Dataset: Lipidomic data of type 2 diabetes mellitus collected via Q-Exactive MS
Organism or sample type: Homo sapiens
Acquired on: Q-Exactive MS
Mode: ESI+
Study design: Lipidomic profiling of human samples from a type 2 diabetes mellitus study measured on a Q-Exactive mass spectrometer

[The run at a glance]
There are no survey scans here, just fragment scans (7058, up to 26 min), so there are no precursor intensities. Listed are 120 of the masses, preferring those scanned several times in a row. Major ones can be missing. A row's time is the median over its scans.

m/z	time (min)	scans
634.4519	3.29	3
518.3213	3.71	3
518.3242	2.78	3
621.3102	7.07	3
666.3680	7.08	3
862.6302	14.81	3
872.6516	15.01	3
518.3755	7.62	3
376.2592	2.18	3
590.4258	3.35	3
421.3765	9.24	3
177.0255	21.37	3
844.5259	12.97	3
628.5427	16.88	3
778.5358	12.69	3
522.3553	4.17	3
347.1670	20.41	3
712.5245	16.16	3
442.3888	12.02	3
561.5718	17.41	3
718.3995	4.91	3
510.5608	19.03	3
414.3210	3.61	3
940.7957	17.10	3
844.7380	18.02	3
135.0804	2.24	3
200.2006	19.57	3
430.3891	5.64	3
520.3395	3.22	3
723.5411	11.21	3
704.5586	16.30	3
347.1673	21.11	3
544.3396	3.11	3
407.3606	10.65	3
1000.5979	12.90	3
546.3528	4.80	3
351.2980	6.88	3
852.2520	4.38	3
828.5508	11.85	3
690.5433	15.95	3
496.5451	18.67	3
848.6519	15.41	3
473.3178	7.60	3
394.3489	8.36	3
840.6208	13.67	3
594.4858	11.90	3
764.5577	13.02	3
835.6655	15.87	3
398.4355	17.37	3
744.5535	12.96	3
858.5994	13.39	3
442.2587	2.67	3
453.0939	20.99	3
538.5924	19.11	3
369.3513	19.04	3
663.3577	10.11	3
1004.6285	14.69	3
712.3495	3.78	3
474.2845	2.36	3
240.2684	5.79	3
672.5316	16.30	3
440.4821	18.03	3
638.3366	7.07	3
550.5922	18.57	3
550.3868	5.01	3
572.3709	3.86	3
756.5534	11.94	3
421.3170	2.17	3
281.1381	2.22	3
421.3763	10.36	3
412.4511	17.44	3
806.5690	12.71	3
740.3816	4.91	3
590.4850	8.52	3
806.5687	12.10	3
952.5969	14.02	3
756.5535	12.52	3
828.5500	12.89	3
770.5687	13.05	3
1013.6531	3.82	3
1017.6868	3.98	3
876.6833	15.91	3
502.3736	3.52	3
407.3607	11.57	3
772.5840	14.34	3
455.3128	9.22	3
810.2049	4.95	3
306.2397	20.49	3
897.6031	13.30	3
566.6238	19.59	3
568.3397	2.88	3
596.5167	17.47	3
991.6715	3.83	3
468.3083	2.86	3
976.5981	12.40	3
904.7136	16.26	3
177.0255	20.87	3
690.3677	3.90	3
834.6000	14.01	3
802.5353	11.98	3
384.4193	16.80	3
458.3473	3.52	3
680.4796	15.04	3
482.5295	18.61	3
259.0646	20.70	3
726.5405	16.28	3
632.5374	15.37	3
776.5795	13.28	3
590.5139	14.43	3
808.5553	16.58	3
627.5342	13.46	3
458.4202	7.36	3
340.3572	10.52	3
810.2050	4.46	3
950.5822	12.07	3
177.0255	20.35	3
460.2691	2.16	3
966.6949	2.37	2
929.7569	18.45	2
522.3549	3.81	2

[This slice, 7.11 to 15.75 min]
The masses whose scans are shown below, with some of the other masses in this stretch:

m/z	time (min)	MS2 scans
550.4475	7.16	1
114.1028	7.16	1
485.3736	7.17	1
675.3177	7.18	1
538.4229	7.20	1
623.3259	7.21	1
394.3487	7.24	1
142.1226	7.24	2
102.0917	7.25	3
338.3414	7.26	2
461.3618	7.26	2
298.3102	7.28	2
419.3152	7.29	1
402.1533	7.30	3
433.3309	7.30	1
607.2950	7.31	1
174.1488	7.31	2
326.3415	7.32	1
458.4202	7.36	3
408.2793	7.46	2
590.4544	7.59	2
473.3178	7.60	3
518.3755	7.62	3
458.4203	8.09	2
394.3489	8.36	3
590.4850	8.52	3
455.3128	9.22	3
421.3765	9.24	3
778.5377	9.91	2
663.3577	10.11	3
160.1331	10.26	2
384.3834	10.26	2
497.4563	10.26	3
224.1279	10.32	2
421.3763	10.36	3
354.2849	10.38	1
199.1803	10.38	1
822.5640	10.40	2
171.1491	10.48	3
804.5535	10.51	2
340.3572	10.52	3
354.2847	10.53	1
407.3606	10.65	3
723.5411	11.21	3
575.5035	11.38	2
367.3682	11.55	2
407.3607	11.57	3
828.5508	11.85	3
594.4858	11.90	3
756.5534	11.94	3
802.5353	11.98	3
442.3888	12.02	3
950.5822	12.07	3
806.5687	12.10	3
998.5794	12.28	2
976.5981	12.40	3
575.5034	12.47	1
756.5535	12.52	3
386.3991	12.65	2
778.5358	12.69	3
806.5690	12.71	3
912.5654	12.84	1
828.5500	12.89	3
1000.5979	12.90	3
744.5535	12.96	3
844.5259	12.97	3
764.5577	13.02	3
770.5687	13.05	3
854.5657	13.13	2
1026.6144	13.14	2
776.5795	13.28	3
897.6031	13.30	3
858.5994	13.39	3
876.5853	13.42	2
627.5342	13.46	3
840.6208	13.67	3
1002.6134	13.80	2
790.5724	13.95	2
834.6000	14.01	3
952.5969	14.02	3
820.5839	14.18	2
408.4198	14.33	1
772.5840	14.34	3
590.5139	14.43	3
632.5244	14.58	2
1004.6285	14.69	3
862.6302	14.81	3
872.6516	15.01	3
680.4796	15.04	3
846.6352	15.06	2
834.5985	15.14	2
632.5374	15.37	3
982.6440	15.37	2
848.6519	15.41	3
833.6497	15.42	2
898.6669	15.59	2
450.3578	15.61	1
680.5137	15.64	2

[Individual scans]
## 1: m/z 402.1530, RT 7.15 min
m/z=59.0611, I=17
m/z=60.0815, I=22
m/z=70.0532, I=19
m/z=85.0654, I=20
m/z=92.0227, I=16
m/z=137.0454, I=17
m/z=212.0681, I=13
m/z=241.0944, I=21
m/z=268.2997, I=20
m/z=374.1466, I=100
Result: Fragments with one fitting formula: 85.0654 C5H9O+.

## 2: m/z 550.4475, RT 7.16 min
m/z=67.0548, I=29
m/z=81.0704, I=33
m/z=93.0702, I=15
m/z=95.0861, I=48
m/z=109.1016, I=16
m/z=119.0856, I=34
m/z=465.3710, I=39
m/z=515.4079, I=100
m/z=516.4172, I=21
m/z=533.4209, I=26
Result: Ion C33H60NO5+, likely [M+NH4]+ of C33H56O5; structure open. Estimated probability 0.76.
Assigned peaks:
533.4209 C33H57O5+ (loss of NH3)
516.4172 C33H56O4+•
119.0856 C9H11+
109.1016 C8H13+
95.0861 C7H11+
93.0702 C7H9+
81.0704 C6H9+
67.0548 C5H7+

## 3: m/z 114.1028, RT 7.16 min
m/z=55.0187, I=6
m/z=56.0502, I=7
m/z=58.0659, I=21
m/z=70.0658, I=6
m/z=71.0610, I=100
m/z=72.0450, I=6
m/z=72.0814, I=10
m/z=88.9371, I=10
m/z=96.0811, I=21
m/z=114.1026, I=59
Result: Ion C5H12N3+, likely [M+H]+ of C5H11N3; structure open. Estimated probability 0.73.
Assigned peaks:
114.1026 C5H12N3+ (precursor)
72.0814 C4H10N+ (loss of CH2N2)
71.0610 C3H7N2+ (loss of C2H5N)
70.0658 C4H8N+ (loss of CH4N2)
58.0659 C3H8N+ (loss of C2H4N2)
56.0502 C3H6N+ (loss of C2H6N2)

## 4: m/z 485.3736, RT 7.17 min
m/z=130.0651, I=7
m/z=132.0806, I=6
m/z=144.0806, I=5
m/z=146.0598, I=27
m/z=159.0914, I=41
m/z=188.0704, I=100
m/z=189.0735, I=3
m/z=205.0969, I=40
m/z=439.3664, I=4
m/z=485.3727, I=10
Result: [M+H]+ of C30H48N2O3; a weak lead is 3-(1H-indol-3-yl)-2-(nonadecanoylamino)propanoic acid, CCCCCCCCCCCCCCCCCCC(=O)NC(Cc1c[nH]c2ccccc12)C(=O)O or something close to it. The candidate was generated in silico. Estimated probability 0.82.
Assigned peaks:
485.3727 C30H49N2O3+ (precursor)
205.0969 C11H13N2O2+
188.0704 C11H10NO2+
159.0914 C10H11N2+
146.0598 C9H8NO+
144.0806 C10H10N+
132.0806 C9H10N+
130.0651 C9H8N+

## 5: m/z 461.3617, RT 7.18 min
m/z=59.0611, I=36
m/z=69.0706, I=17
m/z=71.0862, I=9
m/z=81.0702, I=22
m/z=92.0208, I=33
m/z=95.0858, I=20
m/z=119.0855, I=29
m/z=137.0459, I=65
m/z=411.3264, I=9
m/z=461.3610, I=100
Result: Fragments with one fitting formula: 137.0459 C5H5N4O+, 119.0855 C9H11+, 95.0858 C7H11+, 81.0702 C6H9+, 71.0862 C5H11+.

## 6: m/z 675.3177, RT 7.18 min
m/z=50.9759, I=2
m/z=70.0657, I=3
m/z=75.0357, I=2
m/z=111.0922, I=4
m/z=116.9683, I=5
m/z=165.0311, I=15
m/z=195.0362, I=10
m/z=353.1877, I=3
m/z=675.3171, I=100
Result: Fragments with one fitting formula: 111.0922 C6H11N2+, 70.0657 C4H8N+.

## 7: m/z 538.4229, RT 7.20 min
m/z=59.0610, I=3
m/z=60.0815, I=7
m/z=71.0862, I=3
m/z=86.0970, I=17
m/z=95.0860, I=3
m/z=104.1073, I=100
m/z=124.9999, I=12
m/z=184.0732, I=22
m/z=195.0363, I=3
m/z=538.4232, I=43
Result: Ion C28H61NO6P+, likely [M+H]+ of C28H60NO6P; structure open. Estimated probability 0.87.
Assigned peaks:
538.4232 C28H61NO6P+ (precursor)
184.0732 C5H15NO4P+
124.9999 C2H6O4P+
104.1073 C5H14NO+
86.0970 C5H12N+
60.0815 C3H10N+

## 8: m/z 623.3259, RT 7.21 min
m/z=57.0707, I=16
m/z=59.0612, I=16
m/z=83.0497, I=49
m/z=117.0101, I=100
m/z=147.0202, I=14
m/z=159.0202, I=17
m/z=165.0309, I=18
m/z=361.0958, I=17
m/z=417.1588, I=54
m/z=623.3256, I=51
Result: Fragments with one fitting formula: 83.0497 C5H7O+.

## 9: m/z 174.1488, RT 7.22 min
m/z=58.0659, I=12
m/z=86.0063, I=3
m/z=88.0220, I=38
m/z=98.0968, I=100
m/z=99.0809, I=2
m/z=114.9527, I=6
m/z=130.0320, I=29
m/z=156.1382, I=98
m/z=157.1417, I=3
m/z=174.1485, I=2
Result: Composition C9H20NO2+; not identified further. Estimated probability 1.00.
Assigned peaks:
174.1485 C9H20NO2+ (precursor)
156.1382 C9H18NO+ (loss of H2O)
98.0968 C6H12N+ (loss of C3H8O2)
58.0659 C3H8N+ (loss of C6H12O2)

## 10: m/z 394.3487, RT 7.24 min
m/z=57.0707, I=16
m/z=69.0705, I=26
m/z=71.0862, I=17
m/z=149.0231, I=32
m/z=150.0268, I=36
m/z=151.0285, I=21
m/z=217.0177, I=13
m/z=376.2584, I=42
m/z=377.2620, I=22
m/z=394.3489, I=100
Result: Fragments with one fitting formula: 69.0705 C5H9+.

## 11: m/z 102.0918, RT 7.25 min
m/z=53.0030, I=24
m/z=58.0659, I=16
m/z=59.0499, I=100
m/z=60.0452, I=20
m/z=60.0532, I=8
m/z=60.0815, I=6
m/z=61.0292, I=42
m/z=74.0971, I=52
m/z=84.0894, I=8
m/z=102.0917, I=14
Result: Best ion formula, uncertain: C5H12NO+. Estimated probability 0.90.
Assigned peaks:
102.0917 C5H12NO+ (precursor)
74.0971 C4H12N+ (loss of CO)
60.0815 C3H10N+ (loss of C2H2O)
60.0452 C2H6NO+ (loss of C3H6)
59.0499 C3H7O+ (loss of C2H5N)
58.0659 C3H8N+ (loss of C2H4O)

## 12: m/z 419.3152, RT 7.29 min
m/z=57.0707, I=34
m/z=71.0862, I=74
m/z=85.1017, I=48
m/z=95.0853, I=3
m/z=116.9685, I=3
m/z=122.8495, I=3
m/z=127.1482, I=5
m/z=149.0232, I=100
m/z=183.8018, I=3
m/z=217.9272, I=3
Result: Ion C26H43O4+, likely [M+H]+ of C26H42O4; structure open. Estimated probability 0.98. Class: Benzene and substituted derivatives.
Assigned peaks:
149.0232 C8H5O3+
127.1482 C9H19+
85.1017 C6H13+
71.0862 C5H11+
57.0707 C4H9+

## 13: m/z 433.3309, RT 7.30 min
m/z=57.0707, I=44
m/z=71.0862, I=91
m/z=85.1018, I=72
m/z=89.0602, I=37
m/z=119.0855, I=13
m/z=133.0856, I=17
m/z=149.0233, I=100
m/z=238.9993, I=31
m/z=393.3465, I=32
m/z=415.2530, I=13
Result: Ion C27H45O4+, likely [M+H]+ of C27H44O4; structure open. Estimated probability 0.87.
Structure candidates for C27H44O4 [M+H]+, most likely first:
CC(C)CCCCCCCOC(=O)c1ccccc1C(=O)OCCCCCCC(C)C 14%
2-O-decyl 1-O-nonyl benzene-1,2-dicarboxylate, CCCCCCCCCCOC(=O)c1ccccc1C(=O)OCCCCCCCCC 9%
other 77%
Assigned peaks:
149.0233 C8H5O3+
119.0855 C9H11+
85.1018 C6H13+
71.0862 C5H11+
57.0707 C4H9+

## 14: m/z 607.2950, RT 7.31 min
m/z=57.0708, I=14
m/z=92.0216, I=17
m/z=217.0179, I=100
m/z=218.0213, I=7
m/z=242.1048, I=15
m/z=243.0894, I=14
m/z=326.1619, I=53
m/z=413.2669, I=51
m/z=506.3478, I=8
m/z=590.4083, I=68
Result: Not annotated.

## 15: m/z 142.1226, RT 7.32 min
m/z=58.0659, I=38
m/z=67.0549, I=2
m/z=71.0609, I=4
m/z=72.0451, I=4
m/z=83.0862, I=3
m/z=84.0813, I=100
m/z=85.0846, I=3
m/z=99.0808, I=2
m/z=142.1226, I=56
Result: Ion C8H16NO+, likely [M+H]+ of C8H15NO; structure open. Estimated probability 0.72.
Assigned peaks:
142.1226 C8H16NO+ (precursor)
84.0813 C5H10N+ (loss of C3H6O)
58.0659 C3H8N+ (loss of C5H8O)

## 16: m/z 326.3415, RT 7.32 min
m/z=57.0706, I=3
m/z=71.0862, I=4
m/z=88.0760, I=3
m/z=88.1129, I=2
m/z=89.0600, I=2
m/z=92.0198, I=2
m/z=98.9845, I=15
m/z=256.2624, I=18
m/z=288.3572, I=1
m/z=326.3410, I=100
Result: Composition C21H44NO+; not identified further. A better scan would help confirm this.

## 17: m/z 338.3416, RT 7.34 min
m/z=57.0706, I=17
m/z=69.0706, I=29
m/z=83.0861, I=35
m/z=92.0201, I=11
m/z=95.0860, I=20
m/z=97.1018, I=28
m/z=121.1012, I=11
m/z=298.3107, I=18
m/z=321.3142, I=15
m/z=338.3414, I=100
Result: A weak lead: FA 22:1 amide, C22H43NO, [M+H]+. Estimated probability 0.56.
Assigned peaks:
338.3414 C22H44NO+ (precursor)
298.3107 C19H40NO+ (loss of C3H4)
121.1012 C9H13+
97.1018 C7H13+
95.0860 C7H11+
83.0861 C6H11+
69.0706 C5H9+
57.0706 C4H9+

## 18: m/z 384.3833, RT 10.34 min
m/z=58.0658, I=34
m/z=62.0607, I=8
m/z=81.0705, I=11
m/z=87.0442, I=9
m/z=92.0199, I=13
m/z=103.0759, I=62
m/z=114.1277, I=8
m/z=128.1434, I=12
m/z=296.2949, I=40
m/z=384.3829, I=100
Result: Composition C24H50NO2+; not identified further. Estimated probability 0.97.
Assigned peaks:
384.3829 C24H50NO2+ (precursor)
296.2949 C19H38NO+ (loss of C5H12O)
128.1434 C8H18N+
114.1277 C7H16N+
103.0759 C5H11O2+
87.0442 C4H7O2+
81.0705 C6H9+
62.0607 C2H8NO+
58.0658 C3H8N+

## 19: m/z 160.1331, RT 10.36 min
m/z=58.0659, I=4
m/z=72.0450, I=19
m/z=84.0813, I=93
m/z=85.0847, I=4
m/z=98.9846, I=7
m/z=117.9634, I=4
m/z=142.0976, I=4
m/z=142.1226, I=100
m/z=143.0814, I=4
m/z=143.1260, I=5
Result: Composition C8H18NO2+; not identified further. Estimated probability 1.00.
Assigned peaks:
142.1226 C8H16NO+ (loss of H2O)
84.0813 C5H10N+ (loss of C3H8O2)
72.0450 C3H6NO+ (loss of C5H12O)
58.0659 C3H8N+ (loss of C5H10O2)

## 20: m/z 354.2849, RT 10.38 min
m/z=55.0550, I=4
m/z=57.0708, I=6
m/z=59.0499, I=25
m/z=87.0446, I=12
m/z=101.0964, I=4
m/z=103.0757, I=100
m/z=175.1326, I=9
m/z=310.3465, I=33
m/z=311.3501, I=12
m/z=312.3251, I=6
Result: Ion C17H40NO6+, likely [M+NH4]+ of C17H36O6; structure open. Estimated probability 0.91.
Structure candidates for C17H36O6 [M+NH4]+, most likely first:
CCCCOCCOCCOCOCCOCCOCCCC 41%
other 59%
Assigned peaks:
175.1326 C9H19O3+
103.0757 C5H11O2+
87.0446 C4H7O2+
59.0499 C3H7O+
57.0708 C4H9+
55.0550 C4H7+

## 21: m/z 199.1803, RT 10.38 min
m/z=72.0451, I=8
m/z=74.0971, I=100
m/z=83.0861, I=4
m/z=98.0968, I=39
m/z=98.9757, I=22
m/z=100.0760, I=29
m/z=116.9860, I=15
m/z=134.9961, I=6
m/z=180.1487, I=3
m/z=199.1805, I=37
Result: Ion C11H23N2O+, likely [M+H]+ of C11H22N2O; structure open. Estimated probability 0.97.
Structure candidates for C11H22N2O [M+H]+, most likely first:
3-cyclohexyl-1,1-diethylurea, CCN(CC)C(=O)NC1CCCCC1 14%
other 86%
Assigned peaks:
199.1805 C11H23N2O+ (precursor)
100.0760 C5H10NO+ (loss of C6H13N)
98.0968 C6H12N+ (loss of C5H11NO)
74.0971 C4H12N+ (loss of C7H11NO)
72.0451 C3H6NO+ (loss of C8H17N)

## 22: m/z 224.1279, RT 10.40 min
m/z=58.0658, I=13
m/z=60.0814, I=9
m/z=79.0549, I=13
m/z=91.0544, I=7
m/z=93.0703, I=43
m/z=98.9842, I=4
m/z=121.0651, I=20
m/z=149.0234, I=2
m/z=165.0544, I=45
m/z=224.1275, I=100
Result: Composition C12H18NO3+; not identified further. Estimated probability 1.00.
Structure candidates for C12H18NO3 [M]+, most likely first:
tyrosine betaine, C[N+](C)(C)C(Cc1ccc(O)cc1)C(=O)O 10%
C[N+](C)(C)CC(OC(=O)O)c1ccccc1 (in silico) 5%
other 85%
Assigned peaks:
224.1275 C12H18NO3+ (precursor)
165.0544 C9H9O3+ (loss of C3H9N)
121.0651 C8H9O+ (loss of C4H9NO2)
93.0703 C7H9+ (loss of C5H9NO3)
91.0544 C7H7+ (loss of C5H11NO3)
79.0549 C6H7+ (loss of C6H11NO3)
60.0814 C3H10N+ (loss of C9H8O3)
58.0658 C3H8N+ (loss of C9H10O3)

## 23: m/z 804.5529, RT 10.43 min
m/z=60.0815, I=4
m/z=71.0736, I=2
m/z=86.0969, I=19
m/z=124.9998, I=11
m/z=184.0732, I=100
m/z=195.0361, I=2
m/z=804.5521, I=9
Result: phosphatidylcholine; PC 38:7; C46H78NO8P; [M+H]+.
Assigned peaks:
804.5521 C46H79NO8P+ (precursor)
184.0732 C5H15NO4P+
124.9998 C2H6O4P+
86.0969 C5H12N+

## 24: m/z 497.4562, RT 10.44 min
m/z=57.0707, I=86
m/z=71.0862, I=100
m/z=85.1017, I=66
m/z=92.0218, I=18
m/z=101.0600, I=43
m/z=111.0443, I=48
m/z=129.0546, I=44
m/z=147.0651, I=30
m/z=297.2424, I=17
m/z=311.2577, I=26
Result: Composition C31H61O4+; not identified further. Estimated probability 0.99.
Assigned peaks:
297.2424 C18H33O3+
147.0651 C6H11O4+
129.0546 C6H9O3+
111.0443 C6H7O2+
101.0600 C5H9O2+
85.1017 C6H13+
71.0862 C5H11+
57.0707 C4H9+

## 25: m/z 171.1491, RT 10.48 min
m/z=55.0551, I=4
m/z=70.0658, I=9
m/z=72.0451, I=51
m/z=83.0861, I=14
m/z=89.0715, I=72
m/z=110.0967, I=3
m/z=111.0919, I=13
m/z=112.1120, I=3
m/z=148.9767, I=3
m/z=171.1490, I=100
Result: Ion C9H19N2O+, likely [M+H]+ of C9H18N2O; structure open. Estimated probability 0.92.
Structure candidates for C9H18N2O [M+H]+, most likely first:
3-Cyclohexyl-1,1-dimethylurea, CN(C)C(=O)NC1CCCCC1 28%
other 72%
Assigned peaks:
171.1490 C9H19N2O+ (precursor)
112.1120 C7H14N+ (loss of C2H5NO)
111.0919 C6H11N2+ (loss of C3H8O)
110.0967 C7H12N+ (loss of C2H7NO)
89.0715 C3H9N2O+ (loss of C6H10)
83.0861 C6H11+ (loss of C3H8N2O)
72.0451 C3H6NO+ (loss of C6H13N)
70.0658 C4H8N+ (loss of C5H11NO)
55.0551 C4H7+ (loss of C5H12N2O)

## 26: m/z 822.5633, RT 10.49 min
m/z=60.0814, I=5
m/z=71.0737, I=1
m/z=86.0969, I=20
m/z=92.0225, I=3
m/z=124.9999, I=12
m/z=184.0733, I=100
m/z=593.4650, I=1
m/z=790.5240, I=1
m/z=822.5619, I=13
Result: Ion C46H81NO9P+, likely [M+H]+ of C46H80NO9P; structure open. Estimated probability 0.91.
Assigned peaks:
822.5619 C46H81NO9P+ (precursor)
184.0733 C5H15NO4P+
124.9999 C2H6O4P+
86.0969 C5H12N+
60.0814 C3H10N+

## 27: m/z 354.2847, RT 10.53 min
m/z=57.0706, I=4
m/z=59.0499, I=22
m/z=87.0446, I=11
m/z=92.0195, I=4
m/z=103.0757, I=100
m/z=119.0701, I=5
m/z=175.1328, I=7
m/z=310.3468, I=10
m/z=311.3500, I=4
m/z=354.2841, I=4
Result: Ion C17H40NO6+, likely [M+NH4]+ of C17H36O6; structure open. Estimated probability 0.94.
Structure candidates for C17H36O6 [M+NH4]+, most likely first:
CCCCOCCOCCOCOCCOCCOCCCC 42%
other 58%
Assigned peaks:
354.2841 C17H40NO6+ (precursor)
175.1328 C9H19O3+
119.0701 C5H11O3+
103.0757 C5H11O2+
87.0446 C4H7O2+
59.0499 C3H7O+
57.0706 C4H9+

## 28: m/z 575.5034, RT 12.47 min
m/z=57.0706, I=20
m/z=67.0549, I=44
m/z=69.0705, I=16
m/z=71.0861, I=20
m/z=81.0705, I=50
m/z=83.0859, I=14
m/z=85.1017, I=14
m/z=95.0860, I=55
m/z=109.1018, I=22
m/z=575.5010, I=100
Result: Fragments with one fitting formula: 109.1018 C8H13+, 95.0860 C7H11+, 85.1017 C6H13+, 83.0859 C6H11+, 81.0705 C6H9+, 71.0861 C5H11+, 69.0705 C5H9+.

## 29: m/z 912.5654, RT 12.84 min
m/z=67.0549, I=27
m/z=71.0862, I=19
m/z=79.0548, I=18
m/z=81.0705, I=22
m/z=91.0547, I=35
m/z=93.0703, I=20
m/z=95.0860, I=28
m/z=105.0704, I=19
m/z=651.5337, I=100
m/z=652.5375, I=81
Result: Likely the lipid PI 40:6 (C49H83O13P, [M+H]+). The selected precursor is its M+1 isotope peak. Estimated probability 0.73.

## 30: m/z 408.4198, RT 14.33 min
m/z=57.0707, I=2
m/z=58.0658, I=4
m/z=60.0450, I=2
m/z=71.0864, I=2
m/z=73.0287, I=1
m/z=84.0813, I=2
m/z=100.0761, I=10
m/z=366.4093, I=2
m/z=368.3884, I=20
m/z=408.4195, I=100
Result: Composition C27H54NO+; not identified further.

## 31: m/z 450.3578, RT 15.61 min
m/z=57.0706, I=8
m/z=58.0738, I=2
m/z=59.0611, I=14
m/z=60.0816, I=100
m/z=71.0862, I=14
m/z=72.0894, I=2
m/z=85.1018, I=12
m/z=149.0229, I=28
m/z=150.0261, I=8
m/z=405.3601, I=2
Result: Fragments with one fitting formula: 85.1018 C6H13+, 71.0862 C5H11+.

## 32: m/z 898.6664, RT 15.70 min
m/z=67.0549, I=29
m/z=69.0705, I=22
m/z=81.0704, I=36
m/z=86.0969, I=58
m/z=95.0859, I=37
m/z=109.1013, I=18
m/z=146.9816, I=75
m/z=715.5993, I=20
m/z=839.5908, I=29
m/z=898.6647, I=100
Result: Likely the lipid PC O-44:6 (C52H94NO7P, [M+Na]+). This ion alone may not settle the call. Estimated probability 0.87.
Assigned peaks:
898.6647 C52H94NNaO7P+ (precursor)
715.5993 C40H85NaO6P+ (loss of C12H9NO)
146.9816 C2H5NaO4P+
109.1013 C8H13+
95.0859 C7H11+
86.0969 C5H12N+
81.0704 C6H9+
69.0705 C5H9+
67.0549 C5H7+

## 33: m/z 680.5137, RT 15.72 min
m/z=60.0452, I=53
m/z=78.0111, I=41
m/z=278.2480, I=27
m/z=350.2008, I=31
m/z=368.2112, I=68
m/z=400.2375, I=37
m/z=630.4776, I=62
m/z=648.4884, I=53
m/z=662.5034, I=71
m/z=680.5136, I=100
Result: Precursor loses CH4O to 648.4884.

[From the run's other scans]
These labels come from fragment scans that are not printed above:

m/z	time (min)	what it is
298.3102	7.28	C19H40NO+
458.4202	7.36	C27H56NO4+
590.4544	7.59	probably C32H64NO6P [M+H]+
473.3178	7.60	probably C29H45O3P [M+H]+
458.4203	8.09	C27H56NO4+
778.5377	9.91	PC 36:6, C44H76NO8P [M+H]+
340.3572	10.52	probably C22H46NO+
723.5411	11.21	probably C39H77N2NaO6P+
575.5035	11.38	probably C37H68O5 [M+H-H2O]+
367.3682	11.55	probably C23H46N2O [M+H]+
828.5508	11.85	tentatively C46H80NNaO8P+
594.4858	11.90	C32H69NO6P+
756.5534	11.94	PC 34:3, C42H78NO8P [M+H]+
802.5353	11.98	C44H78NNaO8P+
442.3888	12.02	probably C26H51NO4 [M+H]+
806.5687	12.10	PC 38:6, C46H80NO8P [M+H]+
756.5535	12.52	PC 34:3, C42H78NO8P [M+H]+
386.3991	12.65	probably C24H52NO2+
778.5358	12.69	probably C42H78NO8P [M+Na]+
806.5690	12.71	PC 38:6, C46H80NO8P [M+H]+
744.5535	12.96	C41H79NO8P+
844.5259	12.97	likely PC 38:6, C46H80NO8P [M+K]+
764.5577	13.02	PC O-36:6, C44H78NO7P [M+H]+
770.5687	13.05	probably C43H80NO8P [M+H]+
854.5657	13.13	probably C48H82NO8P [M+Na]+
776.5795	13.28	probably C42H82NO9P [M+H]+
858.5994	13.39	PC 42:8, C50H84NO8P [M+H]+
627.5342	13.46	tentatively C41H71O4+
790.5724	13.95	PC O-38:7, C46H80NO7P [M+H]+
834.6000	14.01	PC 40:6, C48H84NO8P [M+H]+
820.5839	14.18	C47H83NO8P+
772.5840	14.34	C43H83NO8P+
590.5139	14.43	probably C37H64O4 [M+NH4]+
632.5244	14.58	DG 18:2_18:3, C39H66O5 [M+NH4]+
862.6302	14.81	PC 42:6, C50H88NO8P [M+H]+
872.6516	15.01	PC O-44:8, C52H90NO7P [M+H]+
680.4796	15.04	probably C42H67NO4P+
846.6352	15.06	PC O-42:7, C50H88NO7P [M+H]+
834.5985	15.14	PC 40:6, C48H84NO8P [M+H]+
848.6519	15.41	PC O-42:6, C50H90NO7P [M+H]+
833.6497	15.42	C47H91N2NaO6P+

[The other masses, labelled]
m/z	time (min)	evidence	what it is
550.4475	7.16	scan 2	probably C33H56O5 [M+NH4]+
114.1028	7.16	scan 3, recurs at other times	probably C5H11N3 [M+H]+ (perhaps background, or a peak's tail)
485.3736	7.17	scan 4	tentatively 3-(1H-indol-3-yl)-2-(nonadecanoylamino)propanoic acid or an isomer, C30H48N2O3 [M+H]+
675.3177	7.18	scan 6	unknown
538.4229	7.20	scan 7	probably C28H60NO6P [M+H]+
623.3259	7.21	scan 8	unknown
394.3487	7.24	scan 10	unknown
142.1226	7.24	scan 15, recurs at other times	probably C8H15NO [M+H]+ (perhaps background, or a peak's tail)
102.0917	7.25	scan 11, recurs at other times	tentatively C5H12NO+ (perhaps background, or a peak's tail)
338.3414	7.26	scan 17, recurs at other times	tentatively FA 22:1 amide, C22H43NO [M+H]+, usually a lab contaminant (perhaps background, or a peak's tail)
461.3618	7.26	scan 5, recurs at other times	unknown (perhaps background, or a peak's tail)
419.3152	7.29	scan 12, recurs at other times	probably C26H42O4 [M+H]+ (perhaps background, or a peak's tail)
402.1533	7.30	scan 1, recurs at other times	unknown (perhaps background, or a peak's tail)
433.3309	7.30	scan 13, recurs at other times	probably C27H44O4 [M+H]+ (perhaps background, or a peak's tail)
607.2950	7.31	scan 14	unknown
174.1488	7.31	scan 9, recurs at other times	C9H20NO2+ (perhaps background, or a peak's tail)
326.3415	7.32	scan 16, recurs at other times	probably C21H44NO+ (perhaps background, or a peak's tail)
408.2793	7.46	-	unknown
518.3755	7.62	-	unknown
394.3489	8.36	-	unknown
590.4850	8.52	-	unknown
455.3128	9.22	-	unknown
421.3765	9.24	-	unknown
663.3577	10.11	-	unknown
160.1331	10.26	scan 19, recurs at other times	C8H18NO2+ (perhaps background, or a peak's tail)
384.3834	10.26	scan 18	C24H50NO2+
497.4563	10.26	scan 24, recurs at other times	C31H61O4+ (perhaps background, or a peak's tail)
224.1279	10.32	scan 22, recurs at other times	C12H18NO3+ (perhaps background, or a peak's tail)
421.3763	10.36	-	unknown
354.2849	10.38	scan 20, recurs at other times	probably C17H36O6 [M+NH4]+ (perhaps background, or a peak's tail)
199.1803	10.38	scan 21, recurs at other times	probably C11H22N2O [M+H]+ (perhaps background, or a peak's tail)
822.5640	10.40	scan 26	probably C46H80NO9P [M+H]+
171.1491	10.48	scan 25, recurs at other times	probably C9H18N2O [M+H]+ (perhaps background, or a peak's tail)
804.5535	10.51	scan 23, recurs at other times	PC 38:7, C46H78NO8P [M+H]+ (perhaps background, or a peak's tail)
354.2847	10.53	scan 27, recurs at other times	probably C17H36O6 [M+NH4]+ (perhaps background, or a peak's tail)
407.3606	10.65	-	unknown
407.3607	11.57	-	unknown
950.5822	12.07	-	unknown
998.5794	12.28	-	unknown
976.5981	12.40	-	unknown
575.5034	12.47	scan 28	unknown
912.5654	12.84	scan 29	perhaps an isotope peak of C49H84O13P+
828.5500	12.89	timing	probably [M+Na]+ of the molecule that gives 844.5259 (likely PC 38:6)
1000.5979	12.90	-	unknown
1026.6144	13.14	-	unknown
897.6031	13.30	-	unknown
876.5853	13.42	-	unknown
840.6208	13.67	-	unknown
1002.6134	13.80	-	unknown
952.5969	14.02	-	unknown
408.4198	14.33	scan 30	probably C27H54NO+
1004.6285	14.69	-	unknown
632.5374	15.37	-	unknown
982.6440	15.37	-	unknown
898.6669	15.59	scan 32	likely PC O-44:6, C52H94NO7P [M+Na]+
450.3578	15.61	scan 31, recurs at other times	unknown (perhaps background, or a peak's tail)
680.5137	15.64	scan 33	unknown

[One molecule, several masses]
- At 12.97 min, 2 masses probably come from one molecule, likely PC 38:6 (C46H80NO8P): 844.5259 [M+K]+ and 828.5500 [M+Na]+.